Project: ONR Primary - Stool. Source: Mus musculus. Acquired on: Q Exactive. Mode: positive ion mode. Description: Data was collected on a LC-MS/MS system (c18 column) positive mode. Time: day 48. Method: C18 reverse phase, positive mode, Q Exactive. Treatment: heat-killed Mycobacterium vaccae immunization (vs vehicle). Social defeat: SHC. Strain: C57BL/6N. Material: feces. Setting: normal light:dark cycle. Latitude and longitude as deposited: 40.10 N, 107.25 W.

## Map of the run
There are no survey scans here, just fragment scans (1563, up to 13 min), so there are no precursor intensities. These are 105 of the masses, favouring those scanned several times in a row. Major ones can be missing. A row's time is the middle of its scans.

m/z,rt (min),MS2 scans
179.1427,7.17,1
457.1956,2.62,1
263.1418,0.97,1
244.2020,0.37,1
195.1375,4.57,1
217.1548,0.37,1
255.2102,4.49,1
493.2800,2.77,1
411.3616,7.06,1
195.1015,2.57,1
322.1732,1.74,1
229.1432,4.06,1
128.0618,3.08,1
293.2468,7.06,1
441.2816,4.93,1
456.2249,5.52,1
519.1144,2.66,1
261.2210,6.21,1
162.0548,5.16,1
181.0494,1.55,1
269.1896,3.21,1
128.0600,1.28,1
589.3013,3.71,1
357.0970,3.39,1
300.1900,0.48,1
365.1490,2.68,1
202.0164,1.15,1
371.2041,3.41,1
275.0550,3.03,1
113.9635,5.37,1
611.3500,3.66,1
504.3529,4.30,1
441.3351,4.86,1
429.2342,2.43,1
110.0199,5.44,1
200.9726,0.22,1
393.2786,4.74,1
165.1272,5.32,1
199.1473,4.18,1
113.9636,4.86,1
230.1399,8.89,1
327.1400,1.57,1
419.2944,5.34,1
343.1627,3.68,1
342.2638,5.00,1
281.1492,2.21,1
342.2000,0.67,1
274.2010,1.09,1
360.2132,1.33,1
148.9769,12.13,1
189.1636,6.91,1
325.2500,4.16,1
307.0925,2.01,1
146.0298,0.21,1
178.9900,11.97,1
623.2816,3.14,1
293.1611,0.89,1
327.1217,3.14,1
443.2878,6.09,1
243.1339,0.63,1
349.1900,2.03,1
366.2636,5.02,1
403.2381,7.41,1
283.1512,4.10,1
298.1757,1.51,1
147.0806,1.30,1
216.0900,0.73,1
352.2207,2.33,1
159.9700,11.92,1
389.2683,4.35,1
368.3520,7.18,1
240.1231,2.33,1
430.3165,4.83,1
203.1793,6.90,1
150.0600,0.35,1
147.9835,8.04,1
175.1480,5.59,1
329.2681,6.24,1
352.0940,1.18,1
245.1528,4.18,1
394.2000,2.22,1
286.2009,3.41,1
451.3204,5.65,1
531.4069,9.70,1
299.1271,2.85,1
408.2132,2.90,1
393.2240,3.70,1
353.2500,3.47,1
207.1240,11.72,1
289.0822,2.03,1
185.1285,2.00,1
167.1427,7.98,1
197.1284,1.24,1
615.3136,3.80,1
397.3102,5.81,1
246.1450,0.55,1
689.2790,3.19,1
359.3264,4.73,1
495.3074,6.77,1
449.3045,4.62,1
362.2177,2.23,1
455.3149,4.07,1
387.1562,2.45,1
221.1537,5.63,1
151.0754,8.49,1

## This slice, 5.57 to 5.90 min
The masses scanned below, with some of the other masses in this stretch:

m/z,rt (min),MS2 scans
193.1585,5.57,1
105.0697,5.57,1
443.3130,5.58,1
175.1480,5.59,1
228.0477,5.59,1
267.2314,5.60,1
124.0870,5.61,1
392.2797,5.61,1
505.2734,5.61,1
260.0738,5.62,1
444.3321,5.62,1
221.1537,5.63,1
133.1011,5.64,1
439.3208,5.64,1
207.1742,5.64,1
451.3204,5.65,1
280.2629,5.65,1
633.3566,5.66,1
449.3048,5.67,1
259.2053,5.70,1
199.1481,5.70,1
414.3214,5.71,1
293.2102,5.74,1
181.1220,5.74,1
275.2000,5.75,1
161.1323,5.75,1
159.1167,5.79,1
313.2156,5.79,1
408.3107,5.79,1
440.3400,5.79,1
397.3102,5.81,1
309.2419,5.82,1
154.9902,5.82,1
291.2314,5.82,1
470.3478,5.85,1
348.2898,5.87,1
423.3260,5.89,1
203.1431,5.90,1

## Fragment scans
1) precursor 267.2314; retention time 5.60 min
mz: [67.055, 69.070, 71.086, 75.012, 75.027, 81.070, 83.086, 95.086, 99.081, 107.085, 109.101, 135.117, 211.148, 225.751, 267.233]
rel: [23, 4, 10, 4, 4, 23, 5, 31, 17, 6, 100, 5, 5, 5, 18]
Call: Ion formula probably C17H31O2+. Estimated probability 0.90.
Fragment ions:
  67.055: C5H7+
  69.070: C5H9+
  71.086: C5H11+
  81.070: C6H9+
  83.086: C6H11+
  95.086: C7H11+
  99.081: C6H11O+
  107.085: C8H11+
  109.101: C8H13+
  135.117: C10H15+
  267.233: precursor

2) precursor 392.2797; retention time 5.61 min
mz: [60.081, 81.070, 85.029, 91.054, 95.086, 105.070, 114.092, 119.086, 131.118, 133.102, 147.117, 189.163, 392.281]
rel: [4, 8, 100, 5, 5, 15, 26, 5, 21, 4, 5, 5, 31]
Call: Ion formula probably C23H38NO4+. Estimated probability 0.83.
Fragment ions:
  60.081: C3H10N+
  81.070: C6H9+
  85.029: C4H5O2+
  91.054: C7H7+
  95.086: C7H11+
  105.070: C8H9+
  114.092: C6H12NO+
  119.086: C9H11+
  147.117: C11H15+
  392.281: precursor

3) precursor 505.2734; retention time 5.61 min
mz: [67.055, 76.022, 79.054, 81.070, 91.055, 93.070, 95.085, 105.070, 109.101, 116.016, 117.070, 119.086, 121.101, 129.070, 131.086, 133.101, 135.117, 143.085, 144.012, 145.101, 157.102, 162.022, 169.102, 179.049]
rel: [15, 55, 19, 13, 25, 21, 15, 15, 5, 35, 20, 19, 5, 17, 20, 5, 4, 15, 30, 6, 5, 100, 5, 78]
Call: Ion formula probably C27H41N2O5S+. Estimated probability 0.64.
Fragment ions:
  67.055: C5H7+
  76.022: C2H6NS+
  79.054: C6H7+
  81.070: C6H9+
  91.055: C7H7+
  93.070: C7H9+
  95.085: C7H11+
  105.070: C8H9+
  109.101: C8H13+
  116.016: C4H6NOS+
  117.070: C9H9+
  119.086: C9H11+
  121.101: C9H13+
  129.070: C10H9+
  131.086: C10H11+
  133.101: C10H13+
  135.117: C10H15+
  143.085: C11H11+
  144.012: C5H6NO2S+
  145.101: C11H13+
  157.102: C12H13+
  162.022: C5H8NO3S+
  169.102: C13H13+

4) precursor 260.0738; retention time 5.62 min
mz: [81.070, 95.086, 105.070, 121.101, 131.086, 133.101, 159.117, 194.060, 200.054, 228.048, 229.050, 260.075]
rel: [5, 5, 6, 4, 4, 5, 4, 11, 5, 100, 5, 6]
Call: Ion C14H14NO2S+, likely [M+H]+ of C14H13NO2S; structure open. Estimated probability 0.89.
Fragment ions:
  81.070: C6H9+
  105.070: C8H9+
  131.086: C10H11+
  194.060: C13H8NO+
  200.054: C12H10NS+ (loss of C2H4O2)
  228.048: C13H10NOS+ (loss of CH4O)
  260.075: precursor

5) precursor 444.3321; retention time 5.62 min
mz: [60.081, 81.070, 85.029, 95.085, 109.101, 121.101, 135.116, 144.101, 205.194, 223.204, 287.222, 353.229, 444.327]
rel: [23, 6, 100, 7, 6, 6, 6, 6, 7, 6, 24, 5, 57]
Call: Level 3: CAR 17:1;O2 | C24H45NO6 | [M+H]+. Only the carbons, unsaturation and extra oxygens of the chain are known.
Fragment ions:
  60.081: C3H10N+
  81.070: C6H9+
  85.029: C4H5O2+
  95.085: C7H11+
  109.101: C8H13+
  121.101: C9H13+
  135.116: C10H15+
  144.101: C7H14NO2+
  205.194: C15H25+
  287.222: C16H31O4+
  444.327: precursor

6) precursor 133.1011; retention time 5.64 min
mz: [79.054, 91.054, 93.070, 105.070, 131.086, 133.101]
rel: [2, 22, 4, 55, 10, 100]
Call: Composition C10H13+; not identified further. Estimated probability 1.00.
Fragment ions:
  79.054: C6H7+ (loss of C4H6)
  91.054: C7H7+ (loss of C3H6)
  93.070: C7H9+ (loss of C3H4)
  105.070: C8H9+ (loss of C2H4)
  133.101: precursor

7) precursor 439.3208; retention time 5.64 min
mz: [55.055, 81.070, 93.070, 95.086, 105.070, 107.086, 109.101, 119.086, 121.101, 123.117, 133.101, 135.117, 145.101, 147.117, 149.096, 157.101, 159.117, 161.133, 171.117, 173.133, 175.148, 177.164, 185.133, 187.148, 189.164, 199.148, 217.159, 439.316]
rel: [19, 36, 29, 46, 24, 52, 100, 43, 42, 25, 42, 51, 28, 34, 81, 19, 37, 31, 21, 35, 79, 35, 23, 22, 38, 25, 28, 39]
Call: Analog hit: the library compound | CC1(C(=O)O)CCC2(C)CCC3(C)C(=C2C1)CC(=O)C1C2(C)CCC(=O)C(C)(C)C2CCC13C | [M+H]+ | delta -30.0106 | -CH2O. 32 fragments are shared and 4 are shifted. That gives C29H42O3 ([M+H]+). Treat the relationship as a lead only.
Fragment ions:
  81.070: C6H9+
  93.070: C7H9+
  95.086: C7H11+
  105.070: C8H9+
  107.086: C8H11+
  109.101: C8H13+
  119.086: C9H11+
  121.101: C9H13+
  123.117: C9H15+
  133.101: C10H13+
  135.117: C10H15+
  145.101: C11H13+
  147.117: C11H15+
  149.096: C10H13O+
  157.101: C12H13+
  159.117: C12H15+
  161.133: C12H17+
  171.117: C13H15+
  173.133: C13H17+
  175.148: C13H19+
  177.164: C13H21+
  185.133: C14H17+
  187.148: C14H19+
  189.164: C14H21+
  199.148: C15H19+
  217.159: C15H21O+
  439.316: precursor

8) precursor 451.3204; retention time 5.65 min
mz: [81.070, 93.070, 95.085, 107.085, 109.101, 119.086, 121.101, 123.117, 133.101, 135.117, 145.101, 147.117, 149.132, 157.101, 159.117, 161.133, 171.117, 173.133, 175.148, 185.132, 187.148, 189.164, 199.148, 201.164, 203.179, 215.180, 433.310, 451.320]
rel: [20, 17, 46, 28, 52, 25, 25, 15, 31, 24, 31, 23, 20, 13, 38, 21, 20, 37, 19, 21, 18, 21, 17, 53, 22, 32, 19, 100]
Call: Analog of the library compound (CC(=CCCC(C)C1CCC2(C)C3=CCC4C(C)(C)C(=O)CCC4(C)C3CCC12C)C(=O)O); mass difference -4.0313, -H4. (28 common, 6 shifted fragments) So [M+H]+ of C30H42O3. Suggests four fewer hydrogens (two more double bonds or rings). The formula is firmer than the structure.
Fragment ions:
  81.070: C6H9+
  93.070: C7H9+
  95.085: C7H11+
  107.085: C8H11+
  109.101: C8H13+
  119.086: C9H11+
  121.101: C9H13+
  123.117: C9H15+
  133.101: C10H13+
  135.117: C10H15+
  145.101: C11H13+
  147.117: C11H15+
  149.132: C11H17+
  157.101: C12H13+
  159.117: C12H15+
  161.133: C12H17+
  171.117: C13H15+
  173.133: C13H17+
  175.148: C13H19+
  185.132: C14H17+
  187.148: C14H19+
  189.164: C14H21+
  199.148: C15H19+
  201.164: C15H21+
  203.179: C15H23+
  215.180: C16H23+
  433.310: C30H41O2+ (loss of H2O)
  451.320: precursor

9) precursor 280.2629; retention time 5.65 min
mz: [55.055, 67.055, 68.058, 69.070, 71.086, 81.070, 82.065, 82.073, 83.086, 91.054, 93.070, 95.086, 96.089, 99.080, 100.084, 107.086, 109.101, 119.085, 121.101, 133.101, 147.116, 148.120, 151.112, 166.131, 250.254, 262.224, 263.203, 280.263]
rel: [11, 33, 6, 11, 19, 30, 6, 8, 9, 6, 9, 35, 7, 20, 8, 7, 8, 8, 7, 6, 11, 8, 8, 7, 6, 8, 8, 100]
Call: Ion formula probably C18H34NO+. Estimated probability 0.82.
Fragment ions:
  55.055: C4H7+
  67.055: C5H7+
  69.070: C5H9+
  71.086: C5H11+
  81.070: C6H9+
  82.065: C5H8N+
  83.086: C6H11+
  91.054: C7H7+
  93.070: C7H9+
  95.086: C7H11+
  99.080: C6H11O+
  107.086: C8H11+
  109.101: C8H13+
  119.085: C9H11+
  121.101: C9H13+
  133.101: C10H13+
  147.116: C11H15+
  151.112: C10H15O+
  250.254: C17H32N+ (loss of CH2O)
  280.263: precursor

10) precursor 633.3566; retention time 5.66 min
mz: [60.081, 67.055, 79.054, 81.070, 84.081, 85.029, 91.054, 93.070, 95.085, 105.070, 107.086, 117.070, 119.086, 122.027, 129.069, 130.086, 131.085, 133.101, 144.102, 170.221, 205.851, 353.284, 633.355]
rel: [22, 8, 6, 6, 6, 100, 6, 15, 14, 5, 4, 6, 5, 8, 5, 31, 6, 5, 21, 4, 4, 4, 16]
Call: Formula candidates: C34H53N2O7S+ 0.28. Fragments with one fitting formula: 144.102 C7H14NO2+, 131.085 C10H11+, 130.086 C6H12NO2+, 119.086 C9H11+, 117.070 C9H9+, 105.070 C8H9+, 95.085 C7H11+, 93.070 C7H9+, 91.054 C7H7+, 85.029 C4H5O2+, 84.081 C5H10N+, 81.070 C6H9+, 79.054 C6H7+, 67.055 C5H7+, 60.081 C3H10N+.

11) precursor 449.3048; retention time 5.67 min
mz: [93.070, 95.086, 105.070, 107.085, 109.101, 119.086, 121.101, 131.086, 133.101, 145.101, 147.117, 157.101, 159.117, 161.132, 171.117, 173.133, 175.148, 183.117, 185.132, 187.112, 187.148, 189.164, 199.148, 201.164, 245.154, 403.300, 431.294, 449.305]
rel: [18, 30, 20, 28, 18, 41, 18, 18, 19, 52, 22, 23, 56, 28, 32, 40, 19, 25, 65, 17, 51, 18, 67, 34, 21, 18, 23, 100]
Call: Composition C30H41O3+; not identified further. Estimated probability 1.00.
Fragment ions:
  93.070: C7H9+
  95.086: C7H11+
  105.070: C8H9+
  107.085: C8H11+
  109.101: C8H13+
  119.086: C9H11+
  121.101: C9H13+
  131.086: C10H11+
  133.101: C10H13+
  145.101: C11H13+
  147.117: C11H15+
  157.101: C12H13+
  159.117: C12H15+
  161.132: C12H17+
  171.117: C13H15+
  173.133: C13H17+
  175.148: C13H19+
  183.117: C14H15+
  185.132: C14H17+
  187.112: C13H15O+
  187.148: C14H19+
  189.164: C14H21+
  199.148: C15H19+
  201.164: C15H21+
  245.154: C16H21O2+
  403.300: C29H39O+ (loss of CH2O2)
  431.294: C30H39O2+ (loss of H2O)
  449.305: precursor

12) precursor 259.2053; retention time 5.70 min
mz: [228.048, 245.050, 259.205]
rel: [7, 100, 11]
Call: Composition C18H27O+; not identified further. Some main peaks are unassigned, so the spectrum may be mixed.

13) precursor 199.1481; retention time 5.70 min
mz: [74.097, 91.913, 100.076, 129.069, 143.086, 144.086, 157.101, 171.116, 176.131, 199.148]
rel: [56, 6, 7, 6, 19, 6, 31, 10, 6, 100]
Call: Composition C15H19+; not identified further.

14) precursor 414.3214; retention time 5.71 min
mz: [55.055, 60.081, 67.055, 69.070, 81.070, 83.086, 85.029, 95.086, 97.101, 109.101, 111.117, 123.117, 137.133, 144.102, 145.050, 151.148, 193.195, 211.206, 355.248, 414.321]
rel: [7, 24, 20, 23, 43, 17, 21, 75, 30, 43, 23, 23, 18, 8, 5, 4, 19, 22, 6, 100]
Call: Composition C23H44NO5+; not identified further. Estimated probability 1.00.
Fragment ions:
  55.055: C4H7+
  60.081: C3H10N+
  67.055: C5H7+
  69.070: C5H9+
  81.070: C6H9+
  83.086: C6H11+
  85.029: C4H5O2+
  95.086: C7H11+
  97.101: C7H13+
  109.101: C8H13+
  111.117: C8H15+
  123.117: C9H15+
  137.133: C10H17+
  144.102: C7H14NO2+
  145.050: C6H9O4+
  151.148: C11H19+
  193.195: C14H25+
  211.206: C14H27O+
  355.248: C20H35O5+ (loss of C3H9N)
  414.321: precursor

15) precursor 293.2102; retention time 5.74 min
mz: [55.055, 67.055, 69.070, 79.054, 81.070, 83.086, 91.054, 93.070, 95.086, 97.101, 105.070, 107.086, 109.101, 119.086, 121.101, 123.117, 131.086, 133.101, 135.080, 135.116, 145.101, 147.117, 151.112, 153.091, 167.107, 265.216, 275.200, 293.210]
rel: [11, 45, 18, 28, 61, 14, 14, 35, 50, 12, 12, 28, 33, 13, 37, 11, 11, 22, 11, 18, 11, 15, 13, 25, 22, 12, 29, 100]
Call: Composition C18H29O3+; not identified further. Estimated probability 1.00.
Fragment ions:
  55.055: C4H7+
  67.055: C5H7+
  69.070: C5H9+
  79.054: C6H7+
  81.070: C6H9+
  83.086: C6H11+
  91.054: C7H7+
  93.070: C7H9+
  95.086: C7H11+
  97.101: C7H13+
  105.070: C8H9+
  107.086: C8H11+
  109.101: C8H13+
  119.086: C9H11+
  121.101: C9H13+
  123.117: C9H15+
  131.086: C10H11+
  133.101: C10H13+
  135.080: C9H11O+
  135.116: C10H15+
  145.101: C11H13+
  147.117: C11H15+
  151.112: C10H15O+
  153.091: C9H13O2+
  167.107: C10H15O2+
  265.216: C17H29O2+ (loss of CO)
  275.200: C18H27O2+ (loss of H2O)
  293.210: precursor

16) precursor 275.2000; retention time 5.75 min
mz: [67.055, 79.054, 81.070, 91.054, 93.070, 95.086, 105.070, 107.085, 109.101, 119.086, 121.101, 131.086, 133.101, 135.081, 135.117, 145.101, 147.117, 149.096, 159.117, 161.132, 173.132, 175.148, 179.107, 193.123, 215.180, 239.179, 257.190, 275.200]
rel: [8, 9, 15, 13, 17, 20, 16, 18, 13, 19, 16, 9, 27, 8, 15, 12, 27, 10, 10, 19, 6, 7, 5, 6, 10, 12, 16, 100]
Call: Composition C18H27O2+; not identified further. Estimated probability 1.00. Class: Fatty Acyls.
Fragment ions:
  67.055: C5H7+
  79.054: C6H7+
  81.070: C6H9+
  91.054: C7H7+
  93.070: C7H9+
  95.086: C7H11+
  105.070: C8H9+
  107.085: C8H11+
  109.101: C8H13+
  119.086: C9H11+
  121.101: C9H13+
  131.086: C10H11+
  133.101: C10H13+
  135.081: C9H11O+
  135.117: C10H15+
  145.101: C11H13+
  147.117: C11H15+
  149.096: C10H13O+
  159.117: C12H15+
  161.132: C12H17+
  173.132: C13H17+
  175.148: C13H19+
  179.107: C11H15O2+ (loss of C7H12)
  193.123: C12H17O2+ (loss of C6H10)
  215.180: C16H23+ (loss of C2H4O2)
  239.179: C18H23+ (loss of 2 H2O)
  257.190: C18H25O+ (loss of H2O)
  275.200: precursor

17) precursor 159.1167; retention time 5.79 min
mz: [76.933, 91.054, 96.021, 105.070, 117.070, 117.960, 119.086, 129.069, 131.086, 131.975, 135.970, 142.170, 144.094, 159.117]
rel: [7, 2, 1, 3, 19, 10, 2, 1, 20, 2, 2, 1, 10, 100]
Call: Composition C12H15+; not identified further. Possibly formed in the source. Estimated probability 1.00.
Fragment ions:
  91.054: C7H7+ (loss of C5H8)
  105.070: C8H9+ (loss of C4H6)
  117.070: C9H9+ (loss of C3H6)
  119.086: C9H11+ (loss of C3H4)
  129.069: C10H9+ (loss of C2H6)
  131.086: C10H11+ (loss of C2H4)
  144.094: C11H12+•
  159.117: precursor

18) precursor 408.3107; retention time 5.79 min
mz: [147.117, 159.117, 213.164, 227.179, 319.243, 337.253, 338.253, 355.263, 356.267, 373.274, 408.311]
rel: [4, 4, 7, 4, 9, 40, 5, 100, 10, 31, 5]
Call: [M+NH4]+ of C24H38O4; a weak lead is 7alpha-hydroxy-3-oxo-5beta-cholan-24-oate, CC(CCC(=O)O)C1CCC2C3C(O)CC4CC(=O)CCC4(C)C3CCC12C or something close to it. Estimated probability 0.68.
Fragment ions:
  147.117: C11H15+
  159.117: C12H15+
  213.164: C16H21+
  319.243: C24H31+
  337.253: C24H33O+
  355.263: C24H35O2+ (loss of 2 H2O + NH3)
  373.274: C24H37O3+ (loss of H2O + NH3)
  408.311: precursor

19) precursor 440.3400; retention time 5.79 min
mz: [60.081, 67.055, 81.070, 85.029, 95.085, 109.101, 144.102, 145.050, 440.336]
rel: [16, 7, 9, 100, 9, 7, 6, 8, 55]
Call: Fragments with one fitting formula: 144.102 C7H14NO2+, 109.101 C8H13+, 95.085 C7H11+, 85.029 C4H5O2+, 81.070 C6H9+, 67.055 C5H7+, 60.081 C3H10N+.

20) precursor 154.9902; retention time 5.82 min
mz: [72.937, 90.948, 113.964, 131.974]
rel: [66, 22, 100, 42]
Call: Likely inorganic or metal-containing ion. Estimated probability 0.80.

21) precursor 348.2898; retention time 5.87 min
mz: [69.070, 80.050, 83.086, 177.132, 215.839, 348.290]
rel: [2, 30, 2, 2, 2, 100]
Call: Composition C22H38NO2+; not identified further. Estimated probability 0.99.
Fragment ions:
  69.070: C5H9+
  80.050: C5H6N+
  83.086: C6H11+
  348.290: precursor

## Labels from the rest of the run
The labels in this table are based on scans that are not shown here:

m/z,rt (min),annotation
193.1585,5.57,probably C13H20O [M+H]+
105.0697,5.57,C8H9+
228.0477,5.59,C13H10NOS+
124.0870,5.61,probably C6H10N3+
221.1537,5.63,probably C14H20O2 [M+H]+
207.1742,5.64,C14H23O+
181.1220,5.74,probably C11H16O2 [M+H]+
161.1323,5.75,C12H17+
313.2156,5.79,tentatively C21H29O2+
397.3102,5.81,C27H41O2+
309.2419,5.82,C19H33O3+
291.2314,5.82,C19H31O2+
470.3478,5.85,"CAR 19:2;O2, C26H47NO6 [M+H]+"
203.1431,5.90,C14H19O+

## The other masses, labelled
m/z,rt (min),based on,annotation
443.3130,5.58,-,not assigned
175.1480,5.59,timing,probably [M+H-H2O]+ of the molecule that gives 193.1585 (C13H20O)
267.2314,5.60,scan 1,tentatively C17H31O2+
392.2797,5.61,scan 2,tentatively C23H38NO4+
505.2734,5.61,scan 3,tentatively C27H41N2O5S+
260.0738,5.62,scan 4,probably C14H13NO2S [M+H]+
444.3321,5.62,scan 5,"CAR 17:1;O2, C24H45NO6 [M+H]+"
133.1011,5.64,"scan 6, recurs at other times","C10H13+ (perhaps background, or a peak's tail)"
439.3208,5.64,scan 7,probably C29H42O3 [M+H]+
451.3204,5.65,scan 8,probably C30H42O3 [M+H]+
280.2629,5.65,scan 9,tentatively C18H34NO+
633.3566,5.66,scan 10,not assigned
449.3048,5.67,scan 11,C30H41O3+
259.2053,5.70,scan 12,probably C18H27O+ (the spectrum may be mixed)
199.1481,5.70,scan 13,probably C15H19+
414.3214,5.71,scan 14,C23H44NO5+
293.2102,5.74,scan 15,C18H29O3+
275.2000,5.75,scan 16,C18H27O2+
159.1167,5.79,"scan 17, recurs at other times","C12H15+ (perhaps background, or a peak's tail)"
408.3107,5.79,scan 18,"tentatively 7alpha-hydroxy-3-oxo-5beta-cholan-24-oate or an isomer, C24H38O4 [M+NH4]+"
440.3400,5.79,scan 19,not assigned
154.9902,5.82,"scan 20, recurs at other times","probably an inorganic or metal-containing ion (perhaps background, or a peak's tail)"
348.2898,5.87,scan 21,C22H38NO2+
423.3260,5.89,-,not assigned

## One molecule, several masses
- At 5.57 min, 2 masses probably come from one molecule, C13H20O: 193.1585 [M+H]+ and 175.1480 [M+H-H2O]+.